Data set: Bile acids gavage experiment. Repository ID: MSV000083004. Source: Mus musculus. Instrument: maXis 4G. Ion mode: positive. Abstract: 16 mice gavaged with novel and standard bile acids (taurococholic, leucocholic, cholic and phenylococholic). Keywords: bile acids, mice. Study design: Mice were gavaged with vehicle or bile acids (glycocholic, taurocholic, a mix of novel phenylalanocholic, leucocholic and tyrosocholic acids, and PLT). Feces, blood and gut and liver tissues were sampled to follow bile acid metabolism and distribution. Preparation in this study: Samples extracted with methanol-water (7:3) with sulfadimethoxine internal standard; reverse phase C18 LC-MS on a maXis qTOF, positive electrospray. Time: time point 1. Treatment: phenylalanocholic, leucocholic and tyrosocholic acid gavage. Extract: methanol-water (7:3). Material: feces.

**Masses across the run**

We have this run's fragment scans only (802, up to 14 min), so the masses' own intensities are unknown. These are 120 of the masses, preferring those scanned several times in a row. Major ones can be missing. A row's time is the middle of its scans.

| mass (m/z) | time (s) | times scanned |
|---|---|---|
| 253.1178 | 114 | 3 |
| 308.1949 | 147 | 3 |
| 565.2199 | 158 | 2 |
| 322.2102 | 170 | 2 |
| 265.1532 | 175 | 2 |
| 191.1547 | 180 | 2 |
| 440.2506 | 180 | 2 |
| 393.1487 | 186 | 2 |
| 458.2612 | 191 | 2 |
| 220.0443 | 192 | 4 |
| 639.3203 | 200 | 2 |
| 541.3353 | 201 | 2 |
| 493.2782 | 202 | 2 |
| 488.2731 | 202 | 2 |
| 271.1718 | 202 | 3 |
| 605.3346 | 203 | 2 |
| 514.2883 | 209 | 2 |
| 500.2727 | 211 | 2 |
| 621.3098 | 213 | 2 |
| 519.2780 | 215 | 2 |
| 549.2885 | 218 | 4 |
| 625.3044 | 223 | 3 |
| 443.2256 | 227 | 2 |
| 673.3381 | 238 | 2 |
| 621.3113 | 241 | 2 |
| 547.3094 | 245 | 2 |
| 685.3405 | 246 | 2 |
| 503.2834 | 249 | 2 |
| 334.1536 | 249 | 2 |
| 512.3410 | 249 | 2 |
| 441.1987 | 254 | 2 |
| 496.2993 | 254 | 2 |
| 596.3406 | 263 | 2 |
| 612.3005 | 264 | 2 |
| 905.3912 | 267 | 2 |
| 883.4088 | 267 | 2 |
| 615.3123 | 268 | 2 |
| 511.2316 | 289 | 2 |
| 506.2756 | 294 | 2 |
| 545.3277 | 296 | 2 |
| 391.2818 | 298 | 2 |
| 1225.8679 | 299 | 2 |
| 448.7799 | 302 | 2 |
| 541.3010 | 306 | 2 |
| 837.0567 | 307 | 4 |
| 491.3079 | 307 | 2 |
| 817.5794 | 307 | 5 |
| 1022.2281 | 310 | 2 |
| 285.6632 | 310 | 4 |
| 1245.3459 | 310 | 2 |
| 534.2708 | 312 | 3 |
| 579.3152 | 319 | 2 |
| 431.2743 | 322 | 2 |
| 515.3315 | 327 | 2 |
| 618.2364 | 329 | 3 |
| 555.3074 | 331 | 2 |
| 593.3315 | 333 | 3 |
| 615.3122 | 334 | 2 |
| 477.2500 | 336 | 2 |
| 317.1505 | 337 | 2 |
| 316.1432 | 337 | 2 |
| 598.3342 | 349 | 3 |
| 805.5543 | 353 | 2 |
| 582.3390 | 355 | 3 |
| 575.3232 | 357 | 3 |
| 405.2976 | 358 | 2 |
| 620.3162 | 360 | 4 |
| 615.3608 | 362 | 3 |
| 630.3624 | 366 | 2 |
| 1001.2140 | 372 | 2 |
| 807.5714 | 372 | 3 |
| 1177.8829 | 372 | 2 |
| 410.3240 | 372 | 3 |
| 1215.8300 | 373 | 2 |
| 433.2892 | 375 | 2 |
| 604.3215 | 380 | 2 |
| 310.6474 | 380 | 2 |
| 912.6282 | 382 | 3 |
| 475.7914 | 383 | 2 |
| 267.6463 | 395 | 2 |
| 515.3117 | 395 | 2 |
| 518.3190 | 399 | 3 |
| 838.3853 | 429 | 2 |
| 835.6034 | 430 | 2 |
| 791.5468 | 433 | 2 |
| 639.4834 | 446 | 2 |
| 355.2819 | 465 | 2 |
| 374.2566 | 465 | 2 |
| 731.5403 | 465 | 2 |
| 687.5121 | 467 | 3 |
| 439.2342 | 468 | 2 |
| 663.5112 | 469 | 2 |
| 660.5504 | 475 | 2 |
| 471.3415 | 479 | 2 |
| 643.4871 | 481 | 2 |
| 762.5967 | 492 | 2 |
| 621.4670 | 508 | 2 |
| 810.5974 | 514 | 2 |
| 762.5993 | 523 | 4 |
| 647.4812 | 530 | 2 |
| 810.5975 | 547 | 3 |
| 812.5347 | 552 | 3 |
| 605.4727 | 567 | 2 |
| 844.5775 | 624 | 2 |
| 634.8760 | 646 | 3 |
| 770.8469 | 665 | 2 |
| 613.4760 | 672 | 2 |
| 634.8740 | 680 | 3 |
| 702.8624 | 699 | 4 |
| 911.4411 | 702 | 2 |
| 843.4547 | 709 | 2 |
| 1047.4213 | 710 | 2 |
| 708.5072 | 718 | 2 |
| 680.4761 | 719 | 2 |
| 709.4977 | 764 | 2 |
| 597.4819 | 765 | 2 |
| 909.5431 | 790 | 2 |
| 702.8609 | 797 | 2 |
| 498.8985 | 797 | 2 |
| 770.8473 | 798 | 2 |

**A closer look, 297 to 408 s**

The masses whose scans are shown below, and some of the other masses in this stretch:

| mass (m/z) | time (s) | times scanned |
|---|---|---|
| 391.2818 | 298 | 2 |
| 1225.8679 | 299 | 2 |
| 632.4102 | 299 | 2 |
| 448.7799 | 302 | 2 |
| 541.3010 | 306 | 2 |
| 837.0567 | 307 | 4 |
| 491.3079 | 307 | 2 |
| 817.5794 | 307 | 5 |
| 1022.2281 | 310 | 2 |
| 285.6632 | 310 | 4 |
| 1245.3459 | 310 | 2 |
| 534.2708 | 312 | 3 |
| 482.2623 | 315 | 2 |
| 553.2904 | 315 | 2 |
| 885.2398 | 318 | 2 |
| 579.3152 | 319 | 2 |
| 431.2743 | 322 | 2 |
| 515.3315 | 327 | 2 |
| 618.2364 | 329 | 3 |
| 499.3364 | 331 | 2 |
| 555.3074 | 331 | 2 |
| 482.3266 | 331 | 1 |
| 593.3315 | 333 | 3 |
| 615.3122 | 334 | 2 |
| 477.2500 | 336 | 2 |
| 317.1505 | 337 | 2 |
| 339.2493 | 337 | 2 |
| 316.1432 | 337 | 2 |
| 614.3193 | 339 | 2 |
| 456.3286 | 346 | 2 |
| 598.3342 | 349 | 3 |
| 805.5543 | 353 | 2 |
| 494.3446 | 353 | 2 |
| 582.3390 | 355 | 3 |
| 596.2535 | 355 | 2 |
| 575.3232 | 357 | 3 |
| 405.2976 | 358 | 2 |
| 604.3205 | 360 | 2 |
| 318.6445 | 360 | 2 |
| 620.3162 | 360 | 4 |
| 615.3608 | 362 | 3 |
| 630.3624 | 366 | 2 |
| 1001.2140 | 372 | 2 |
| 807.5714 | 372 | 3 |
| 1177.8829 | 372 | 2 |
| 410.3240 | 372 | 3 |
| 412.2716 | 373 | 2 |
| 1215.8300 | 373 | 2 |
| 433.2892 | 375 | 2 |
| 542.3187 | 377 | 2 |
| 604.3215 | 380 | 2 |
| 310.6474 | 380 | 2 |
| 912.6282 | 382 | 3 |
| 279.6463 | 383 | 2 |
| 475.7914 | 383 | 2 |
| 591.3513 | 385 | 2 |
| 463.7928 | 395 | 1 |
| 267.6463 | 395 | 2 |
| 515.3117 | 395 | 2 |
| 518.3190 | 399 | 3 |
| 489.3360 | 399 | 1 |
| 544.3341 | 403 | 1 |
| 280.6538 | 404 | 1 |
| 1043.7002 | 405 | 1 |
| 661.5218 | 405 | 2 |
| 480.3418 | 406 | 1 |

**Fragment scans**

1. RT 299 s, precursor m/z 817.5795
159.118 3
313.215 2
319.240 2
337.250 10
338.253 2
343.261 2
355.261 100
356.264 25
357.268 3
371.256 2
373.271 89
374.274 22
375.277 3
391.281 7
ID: Composition C48H81O10+; not identified further. A better scan would help confirm this.

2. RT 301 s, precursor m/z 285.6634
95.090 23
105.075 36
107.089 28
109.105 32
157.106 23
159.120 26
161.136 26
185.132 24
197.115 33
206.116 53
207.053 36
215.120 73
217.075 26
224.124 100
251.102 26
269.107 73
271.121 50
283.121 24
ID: Formula: undetermined. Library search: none.

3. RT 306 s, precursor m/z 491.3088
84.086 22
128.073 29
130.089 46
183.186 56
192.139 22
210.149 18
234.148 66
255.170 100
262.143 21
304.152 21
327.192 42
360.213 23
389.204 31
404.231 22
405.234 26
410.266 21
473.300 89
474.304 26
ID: Best ion formula, uncertain: C27H43N2O6+. A better scan would help confirm this.
Peaks: 473.300 C27H41N2O5+ (loss of H2O) | 410.266 C23H38O6+• | 404.231 C22H32N2O5+• | 327.192 C16H27N2O5+ | 262.143 C15H20NO3+ | 255.170 C13H23N2O3+ | 234.148 C14H20NO2+ | 210.149 C12H20NO2+ | 192.139 C12H18NO+ | 183.186 C11H23N2+

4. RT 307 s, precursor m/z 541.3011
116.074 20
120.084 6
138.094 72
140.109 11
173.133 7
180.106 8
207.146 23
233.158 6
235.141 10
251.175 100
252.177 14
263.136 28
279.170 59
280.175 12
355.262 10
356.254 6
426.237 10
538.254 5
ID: Ion C29H41N4O6+, likely [M+H]+ of C29H40N4O6; structure open.
Peaks: 426.237 C24H32N3O4+ | 356.254 C18H34N3O4+ | 279.170 C15H23N2O3+ | 263.136 C9H19N4O5+ | 251.175 C14H23N2O2+ | 235.141 C8H19N4O4+ | 207.146 C7H19N4O3+ | 173.133 C13H17+

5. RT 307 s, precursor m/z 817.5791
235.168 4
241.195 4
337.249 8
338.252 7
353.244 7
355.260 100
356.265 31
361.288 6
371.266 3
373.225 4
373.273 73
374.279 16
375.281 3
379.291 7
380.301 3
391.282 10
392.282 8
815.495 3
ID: Composition C48H81O10+; not identified further. A better scan would help confirm this. Much of the strong signal is not assigned to this ion.

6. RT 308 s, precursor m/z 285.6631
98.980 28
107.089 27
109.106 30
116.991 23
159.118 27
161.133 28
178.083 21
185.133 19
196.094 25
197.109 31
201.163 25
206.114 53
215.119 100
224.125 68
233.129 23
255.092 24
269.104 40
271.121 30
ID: Formula: undetermined. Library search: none.

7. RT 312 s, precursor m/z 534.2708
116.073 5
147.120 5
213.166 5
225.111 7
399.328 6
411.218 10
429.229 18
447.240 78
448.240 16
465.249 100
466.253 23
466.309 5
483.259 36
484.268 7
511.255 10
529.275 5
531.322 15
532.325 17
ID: Tentative formulas, best first: C25H44NO9S+, score 0.23. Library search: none.

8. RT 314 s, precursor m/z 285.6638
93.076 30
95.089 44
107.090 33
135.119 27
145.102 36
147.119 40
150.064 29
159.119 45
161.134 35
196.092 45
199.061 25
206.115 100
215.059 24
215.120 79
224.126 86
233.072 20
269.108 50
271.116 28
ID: Formula: undetermined. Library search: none.

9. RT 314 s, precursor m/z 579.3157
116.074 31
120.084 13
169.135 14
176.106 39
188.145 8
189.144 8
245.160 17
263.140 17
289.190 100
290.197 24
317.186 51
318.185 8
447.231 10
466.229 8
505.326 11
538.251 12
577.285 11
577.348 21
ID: Ion C32H43N4O6+, likely [M+H]+ of C32H42N4O6; structure open.
Peaks: 318.185 C22H24NO+ | 317.186 C18H25N2O3+ | 290.197 C14H28NO5+ | 289.190 C17H25N2O2+ | 263.140 C14H19N2O3+ | 245.160 C10H21N4O3+ | 169.135 C9H17N2O+

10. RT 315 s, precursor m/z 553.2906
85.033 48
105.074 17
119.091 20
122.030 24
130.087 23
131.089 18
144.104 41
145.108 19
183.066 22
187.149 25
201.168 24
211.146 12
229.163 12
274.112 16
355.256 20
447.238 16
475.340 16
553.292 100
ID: Formula: undetermined. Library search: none.

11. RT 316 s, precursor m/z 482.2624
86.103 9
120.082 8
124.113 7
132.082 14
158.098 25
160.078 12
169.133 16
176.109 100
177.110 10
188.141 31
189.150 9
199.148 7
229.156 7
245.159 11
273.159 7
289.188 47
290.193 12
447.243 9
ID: By mass alone: 158.098 C11H12N+, 132.082 C9H10N+, 124.113 C8H14N+. Formula: undetermined. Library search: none.

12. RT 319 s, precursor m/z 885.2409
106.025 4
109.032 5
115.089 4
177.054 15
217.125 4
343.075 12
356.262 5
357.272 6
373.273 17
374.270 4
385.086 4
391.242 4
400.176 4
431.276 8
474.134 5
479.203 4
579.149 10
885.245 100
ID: Composition C40H46NaO21+; not identified further. Likely class: Carboxylic acids and derivatives. A better scan would help confirm this.
Peaks: 885.245 C40H46NaO21+ (precursor) | 400.176 C19H28O9+• | 177.054 C10H9O3+

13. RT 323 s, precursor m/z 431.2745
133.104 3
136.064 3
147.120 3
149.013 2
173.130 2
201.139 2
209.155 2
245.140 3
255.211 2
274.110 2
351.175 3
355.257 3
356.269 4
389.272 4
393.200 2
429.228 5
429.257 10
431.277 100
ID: Best ion formula, uncertain: C24H40NaO5+.

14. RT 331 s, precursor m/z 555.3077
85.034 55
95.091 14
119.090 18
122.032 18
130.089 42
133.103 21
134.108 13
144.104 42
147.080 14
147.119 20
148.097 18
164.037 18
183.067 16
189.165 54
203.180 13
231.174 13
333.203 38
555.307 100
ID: By mass alone: 148.097 C6H14NO3+. Formula: undetermined. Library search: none.

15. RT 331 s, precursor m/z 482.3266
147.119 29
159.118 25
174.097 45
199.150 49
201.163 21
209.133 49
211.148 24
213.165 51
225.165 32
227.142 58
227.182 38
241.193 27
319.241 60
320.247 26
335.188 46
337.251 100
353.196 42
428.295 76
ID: Composition C27H48NO4S+; not identified further. Likely class: Steroids and steroid derivatives.
Peaks: 337.251 C24H33O+ | 319.241 C24H31+ | 227.142 C16H19O+ | 225.165 C17H21+ | 213.165 C16H21+ | 211.148 C16H19+ | 209.133 C16H17+ | 201.163 C15H21+ | 199.150 C15H19+ | 159.118 C12H15+ | 147.119 C8H19S+

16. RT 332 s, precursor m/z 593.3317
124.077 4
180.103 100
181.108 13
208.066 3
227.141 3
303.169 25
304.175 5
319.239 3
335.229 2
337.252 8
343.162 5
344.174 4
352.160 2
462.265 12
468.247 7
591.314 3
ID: Tentatively Urobilinogen, CCC1=C(C)C(Cc2[nH]c(Cc3[nH]c(CC4NC(=O)C(C)=C4CC)c(C)c3CCC(=O)O)c(CCC(=O)O)c2C)NC1=O (C33H44N4O6, [M+H]+).
Peaks: 468.247 C26H34N3O5+ | 462.265 C29H36NO4+ | 343.162 C14H23N4O6+ | 337.252 C24H33O+ | 180.103 C10H14NO2+
Chance of each structure for C33H44N4O6 [M+H]+: Urobilinogen, CCC1=C(C)C(Cc2[nH]c(Cc3[nH]c(CC4NC(=O)C(C)=C4CC)c(C)c3CCC(=O)O)c(CCC(=O)O)c2C)NC1=O 0.61 | CCC1=C(C)C(Cc2[nH]c(Cc3[nH]c(CC4NC(=O)C(CC)=C4C)c(C)c3CCC(=O)O)c(CCC(=O)O)c2C)NC1=O 0.06 | other 0.33

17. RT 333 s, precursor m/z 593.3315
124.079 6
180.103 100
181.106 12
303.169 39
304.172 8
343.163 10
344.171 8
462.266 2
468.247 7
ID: Tentatively Urobilinogen, CCC1=C(C)C(Cc2[nH]c(Cc3[nH]c(CC4NC(=O)C(C)=C4CC)c(C)c3CCC(=O)O)c(CCC(=O)O)c2C)NC1=O (C33H44N4O6, [M+H]+). Likely class: Tetrapyrroles and derivatives.
Peaks: 468.247 C26H34N3O5+ | 303.169 C17H23N2O3+ | 180.103 C10H14NO2+
Chance of each structure for C33H44N4O6 [M+H]+: Urobilinogen, CCC1=C(C)C(Cc2[nH]c(Cc3[nH]c(CC4NC(=O)C(C)=C4CC)c(C)c3CCC(=O)O)c(CCC(=O)O)c2C)NC1=O 0.65 | CCC1=C(C)C(Cc2[nH]c(Cc3[nH]c(CC4NC(=O)C(CC)=C4C)c(C)c3CCC(=O)O)c(CCC(=O)O)c2C)NC1=O 0.06 | other 0.29

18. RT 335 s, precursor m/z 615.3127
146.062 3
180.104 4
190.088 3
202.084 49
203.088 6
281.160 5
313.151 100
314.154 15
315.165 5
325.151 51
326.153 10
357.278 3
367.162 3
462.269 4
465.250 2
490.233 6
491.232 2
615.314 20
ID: Appears at about the same time as scan 16, and together they fit one molecule, C33H44N4O6, as [M+H]+ there and [M+Na]+ here. [M+Na]+ of C33H44N4O6, probably Urobilinogen, CCC1=C(C)C(Cc2[nH]c(Cc3[nH]c(CC4NC(=O)C(C)=C4CC)c(C)c3CCC(=O)O)c(CCC(=O)O)c2C)NC1=O. Likely class: Tetrapyrroles and derivatives.
Peaks: 615.314 C33H44N4NaO6+ (precursor) | 180.104 C10H14NO2+
Chance of each structure for C33H44N4O6 [M+Na]+: Urobilinogen, CCC1=C(C)C(Cc2[nH]c(Cc3[nH]c(CC4NC(=O)C(C)=C4CC)c(C)c3CCC(=O)O)c(CCC(=O)O)c2C)NC1=O 0.71 | CCC1=C(C)C(Cc2[nH]c(Cc3[nH]c(CC4NC(=O)C(CC)=C4C)c(C)c3CCC(=O)O)c(CCC(=O)O)c2C)NC1=O 0.08 | other 0.21

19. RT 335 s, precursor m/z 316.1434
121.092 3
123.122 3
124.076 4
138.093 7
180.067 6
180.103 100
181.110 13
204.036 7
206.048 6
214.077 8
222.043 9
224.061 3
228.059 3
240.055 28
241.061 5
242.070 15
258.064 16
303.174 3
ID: Tentative formulas, best first: C17H19FN3O2+, score 0.18. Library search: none.

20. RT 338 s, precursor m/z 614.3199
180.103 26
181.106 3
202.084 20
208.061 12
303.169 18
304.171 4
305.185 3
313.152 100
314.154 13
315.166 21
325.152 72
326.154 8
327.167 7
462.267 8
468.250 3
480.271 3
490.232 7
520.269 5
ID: Tentative formulas, best first: C34H49NO7P+, score 0.09. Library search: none.

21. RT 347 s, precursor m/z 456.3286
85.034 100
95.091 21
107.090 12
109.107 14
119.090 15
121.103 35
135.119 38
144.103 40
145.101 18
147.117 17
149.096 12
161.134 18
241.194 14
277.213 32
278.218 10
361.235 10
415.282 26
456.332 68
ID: Best ion formula, uncertain: C25H46NO6+. A better scan would help confirm this. Much of the strong signal is not assigned to this ion.

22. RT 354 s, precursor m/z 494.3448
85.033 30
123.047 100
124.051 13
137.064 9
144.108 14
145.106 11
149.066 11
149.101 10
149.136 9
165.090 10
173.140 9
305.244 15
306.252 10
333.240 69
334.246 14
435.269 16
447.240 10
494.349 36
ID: Best ion formula, uncertain: C28H48NO6+. A better scan would help confirm this. Much of the strong signal is not assigned to this ion.

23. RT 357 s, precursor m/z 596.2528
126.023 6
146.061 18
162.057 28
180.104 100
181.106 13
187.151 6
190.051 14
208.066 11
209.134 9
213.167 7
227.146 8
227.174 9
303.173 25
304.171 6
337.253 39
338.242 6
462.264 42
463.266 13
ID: Ion C26H46NO10S2+, likely [M+H]+ of C26H45NO10S2; structure open. Likely class: Steroids and steroid derivatives.
Peaks: 337.253 C24H33O+ | 303.173 C22H23O+ | 227.146 C13H23OS+ | 213.167 C13H25S+ | 209.134 C16H17+ | 190.051 C10H8NO3+ | 187.151 C11H23S+ | 180.104 C10H14NO2+ | 146.061 C9H8NO+ | 126.023 C2H8NO3S+
Chance of each structure for C26H45NO10S2 [M+H]+: 3-Sulfocholyltaurine, CC(CCC(=O)NCCS(=O)(=O)O)C1CCC2C3C(O)CC4CC(OS(=O)(=O)O)CCC4(C)C3CC(O)C12C 0.34 | CC(CCC(=O)NCCS(=O)(=O)O)C1CCC2C3C(OS(=O)(=O)O)CC4CC(O)CCC4(C)C3CC(O)C12C 0.06 | other 0.60

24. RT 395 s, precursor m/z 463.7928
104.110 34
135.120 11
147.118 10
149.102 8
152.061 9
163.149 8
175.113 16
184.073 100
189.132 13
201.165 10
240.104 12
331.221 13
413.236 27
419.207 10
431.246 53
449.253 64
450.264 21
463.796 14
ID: By mass alone: 163.149 C12H19+, 147.118 C11H15+. Formula: undetermined. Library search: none.

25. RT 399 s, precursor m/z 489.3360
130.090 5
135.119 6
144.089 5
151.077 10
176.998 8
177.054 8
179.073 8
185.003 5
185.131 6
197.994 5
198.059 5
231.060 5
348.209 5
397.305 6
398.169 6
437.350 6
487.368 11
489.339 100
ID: Best ion formula, uncertain: C24H50NaO8+. This ion alone may not settle the call.

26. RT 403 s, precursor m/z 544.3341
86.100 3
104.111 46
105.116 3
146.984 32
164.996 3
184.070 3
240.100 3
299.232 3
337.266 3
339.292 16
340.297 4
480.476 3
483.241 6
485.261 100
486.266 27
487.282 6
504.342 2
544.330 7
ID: Composition C26H52NNaO7P+; not identified further.

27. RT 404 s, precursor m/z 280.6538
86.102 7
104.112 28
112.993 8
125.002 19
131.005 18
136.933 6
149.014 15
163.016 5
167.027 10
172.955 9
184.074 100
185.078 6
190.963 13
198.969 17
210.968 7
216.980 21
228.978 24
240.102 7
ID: Likely inorganic or metal-containing ion. A better scan would help confirm this.

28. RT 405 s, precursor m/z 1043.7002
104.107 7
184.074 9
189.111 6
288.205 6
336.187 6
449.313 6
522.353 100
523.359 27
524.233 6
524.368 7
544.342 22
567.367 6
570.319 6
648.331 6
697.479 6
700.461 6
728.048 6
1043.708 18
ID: Composition C52H105N2O14P2+; not identified further. Much of the strong signal is not assigned to this ion.

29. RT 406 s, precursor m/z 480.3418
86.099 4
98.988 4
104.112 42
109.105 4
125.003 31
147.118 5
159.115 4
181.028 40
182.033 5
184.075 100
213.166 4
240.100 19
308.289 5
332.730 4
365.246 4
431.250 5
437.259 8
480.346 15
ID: Ion C24H51NO6P+, likely [M+H]+ of C24H50NO6P; structure open.
Peaks: 480.346 C24H51NO6P+ (precursor) | 240.100 C8H19NO5P+ | 147.118 C11H15+

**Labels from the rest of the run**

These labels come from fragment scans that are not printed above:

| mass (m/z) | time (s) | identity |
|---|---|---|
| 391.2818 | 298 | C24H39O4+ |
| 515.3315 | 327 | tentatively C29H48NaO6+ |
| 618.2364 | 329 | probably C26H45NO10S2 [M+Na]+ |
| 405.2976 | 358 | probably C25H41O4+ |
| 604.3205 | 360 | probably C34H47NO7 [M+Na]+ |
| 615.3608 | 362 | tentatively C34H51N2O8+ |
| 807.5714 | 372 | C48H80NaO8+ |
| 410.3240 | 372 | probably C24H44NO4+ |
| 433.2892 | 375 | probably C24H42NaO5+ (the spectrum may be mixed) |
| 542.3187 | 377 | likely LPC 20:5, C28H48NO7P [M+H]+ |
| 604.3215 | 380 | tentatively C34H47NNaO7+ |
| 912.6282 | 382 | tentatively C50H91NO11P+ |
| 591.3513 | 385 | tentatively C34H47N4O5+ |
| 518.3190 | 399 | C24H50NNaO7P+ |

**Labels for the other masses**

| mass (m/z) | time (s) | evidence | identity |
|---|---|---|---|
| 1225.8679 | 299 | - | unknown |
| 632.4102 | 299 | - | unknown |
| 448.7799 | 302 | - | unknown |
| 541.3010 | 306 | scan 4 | probably C29H40N4O6 [M+H]+ |
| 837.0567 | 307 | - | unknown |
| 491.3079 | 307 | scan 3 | tentatively C27H43N2O6+ |
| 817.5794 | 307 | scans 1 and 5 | probably C48H81O10+ |
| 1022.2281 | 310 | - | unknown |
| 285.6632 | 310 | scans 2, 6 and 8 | unknown |
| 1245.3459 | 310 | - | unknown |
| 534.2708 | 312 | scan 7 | unknown |
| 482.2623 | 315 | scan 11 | unknown |
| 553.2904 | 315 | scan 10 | unknown |
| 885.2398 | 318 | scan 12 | probably C40H46NaO21+ |
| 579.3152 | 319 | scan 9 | probably C32H42N4O6 [M+H]+ |
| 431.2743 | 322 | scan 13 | tentatively C24H40NaO5+ |
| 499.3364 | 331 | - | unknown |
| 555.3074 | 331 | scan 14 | unknown |
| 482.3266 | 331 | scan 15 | C27H48NO4S+ |
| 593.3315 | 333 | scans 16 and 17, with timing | probably [M+H]+ of the molecule that gives 615.3122 (likely Urobilinogen) |
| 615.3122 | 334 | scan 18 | likely Urobilinogen, C33H44N4O6 [M+Na]+ |
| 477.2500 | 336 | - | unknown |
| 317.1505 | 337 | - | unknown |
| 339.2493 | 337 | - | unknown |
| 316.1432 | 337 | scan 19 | unknown |
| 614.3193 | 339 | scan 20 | unknown |
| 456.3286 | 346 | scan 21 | tentatively C25H46NO6+ (the spectrum may be mixed) |
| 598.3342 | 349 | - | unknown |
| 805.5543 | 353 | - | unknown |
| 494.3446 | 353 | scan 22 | tentatively C28H48NO6+ (the spectrum may be mixed) |
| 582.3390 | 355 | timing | probably [M+H]+ of the molecule that gives 604.3205 (C34H47NO7) |
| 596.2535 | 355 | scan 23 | probably C26H45NO10S2 [M+H]+ |
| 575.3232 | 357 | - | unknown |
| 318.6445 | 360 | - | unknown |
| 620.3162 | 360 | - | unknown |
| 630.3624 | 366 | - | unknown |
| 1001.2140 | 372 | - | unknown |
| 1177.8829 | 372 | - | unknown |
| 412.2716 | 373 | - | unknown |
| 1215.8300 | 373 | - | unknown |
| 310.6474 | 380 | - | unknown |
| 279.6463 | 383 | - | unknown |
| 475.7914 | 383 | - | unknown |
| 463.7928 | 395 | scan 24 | unknown |
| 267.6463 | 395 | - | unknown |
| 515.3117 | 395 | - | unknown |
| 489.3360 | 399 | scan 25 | tentatively C24H50NaO8+ |
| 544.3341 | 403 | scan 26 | probably C26H52NNaO7P+ |
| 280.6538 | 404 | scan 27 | probably an inorganic or metal-containing ion |
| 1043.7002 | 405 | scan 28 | probably C52H105N2O14P2+ (the spectrum may be mixed) |
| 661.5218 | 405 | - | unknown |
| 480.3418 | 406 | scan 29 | probably C24H50NO6P [M+H]+ |

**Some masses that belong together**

- At 334 s, 2 masses probably come from one molecule, likely Urobilinogen (C33H44N4O6): 615.3122 [M+Na]+ and 593.3315 [M+H]+.
- At 360 s, 2 masses probably come from one molecule, C34H47NO7: 604.3205 [M+Na]+ and 582.3390 [M+H]+.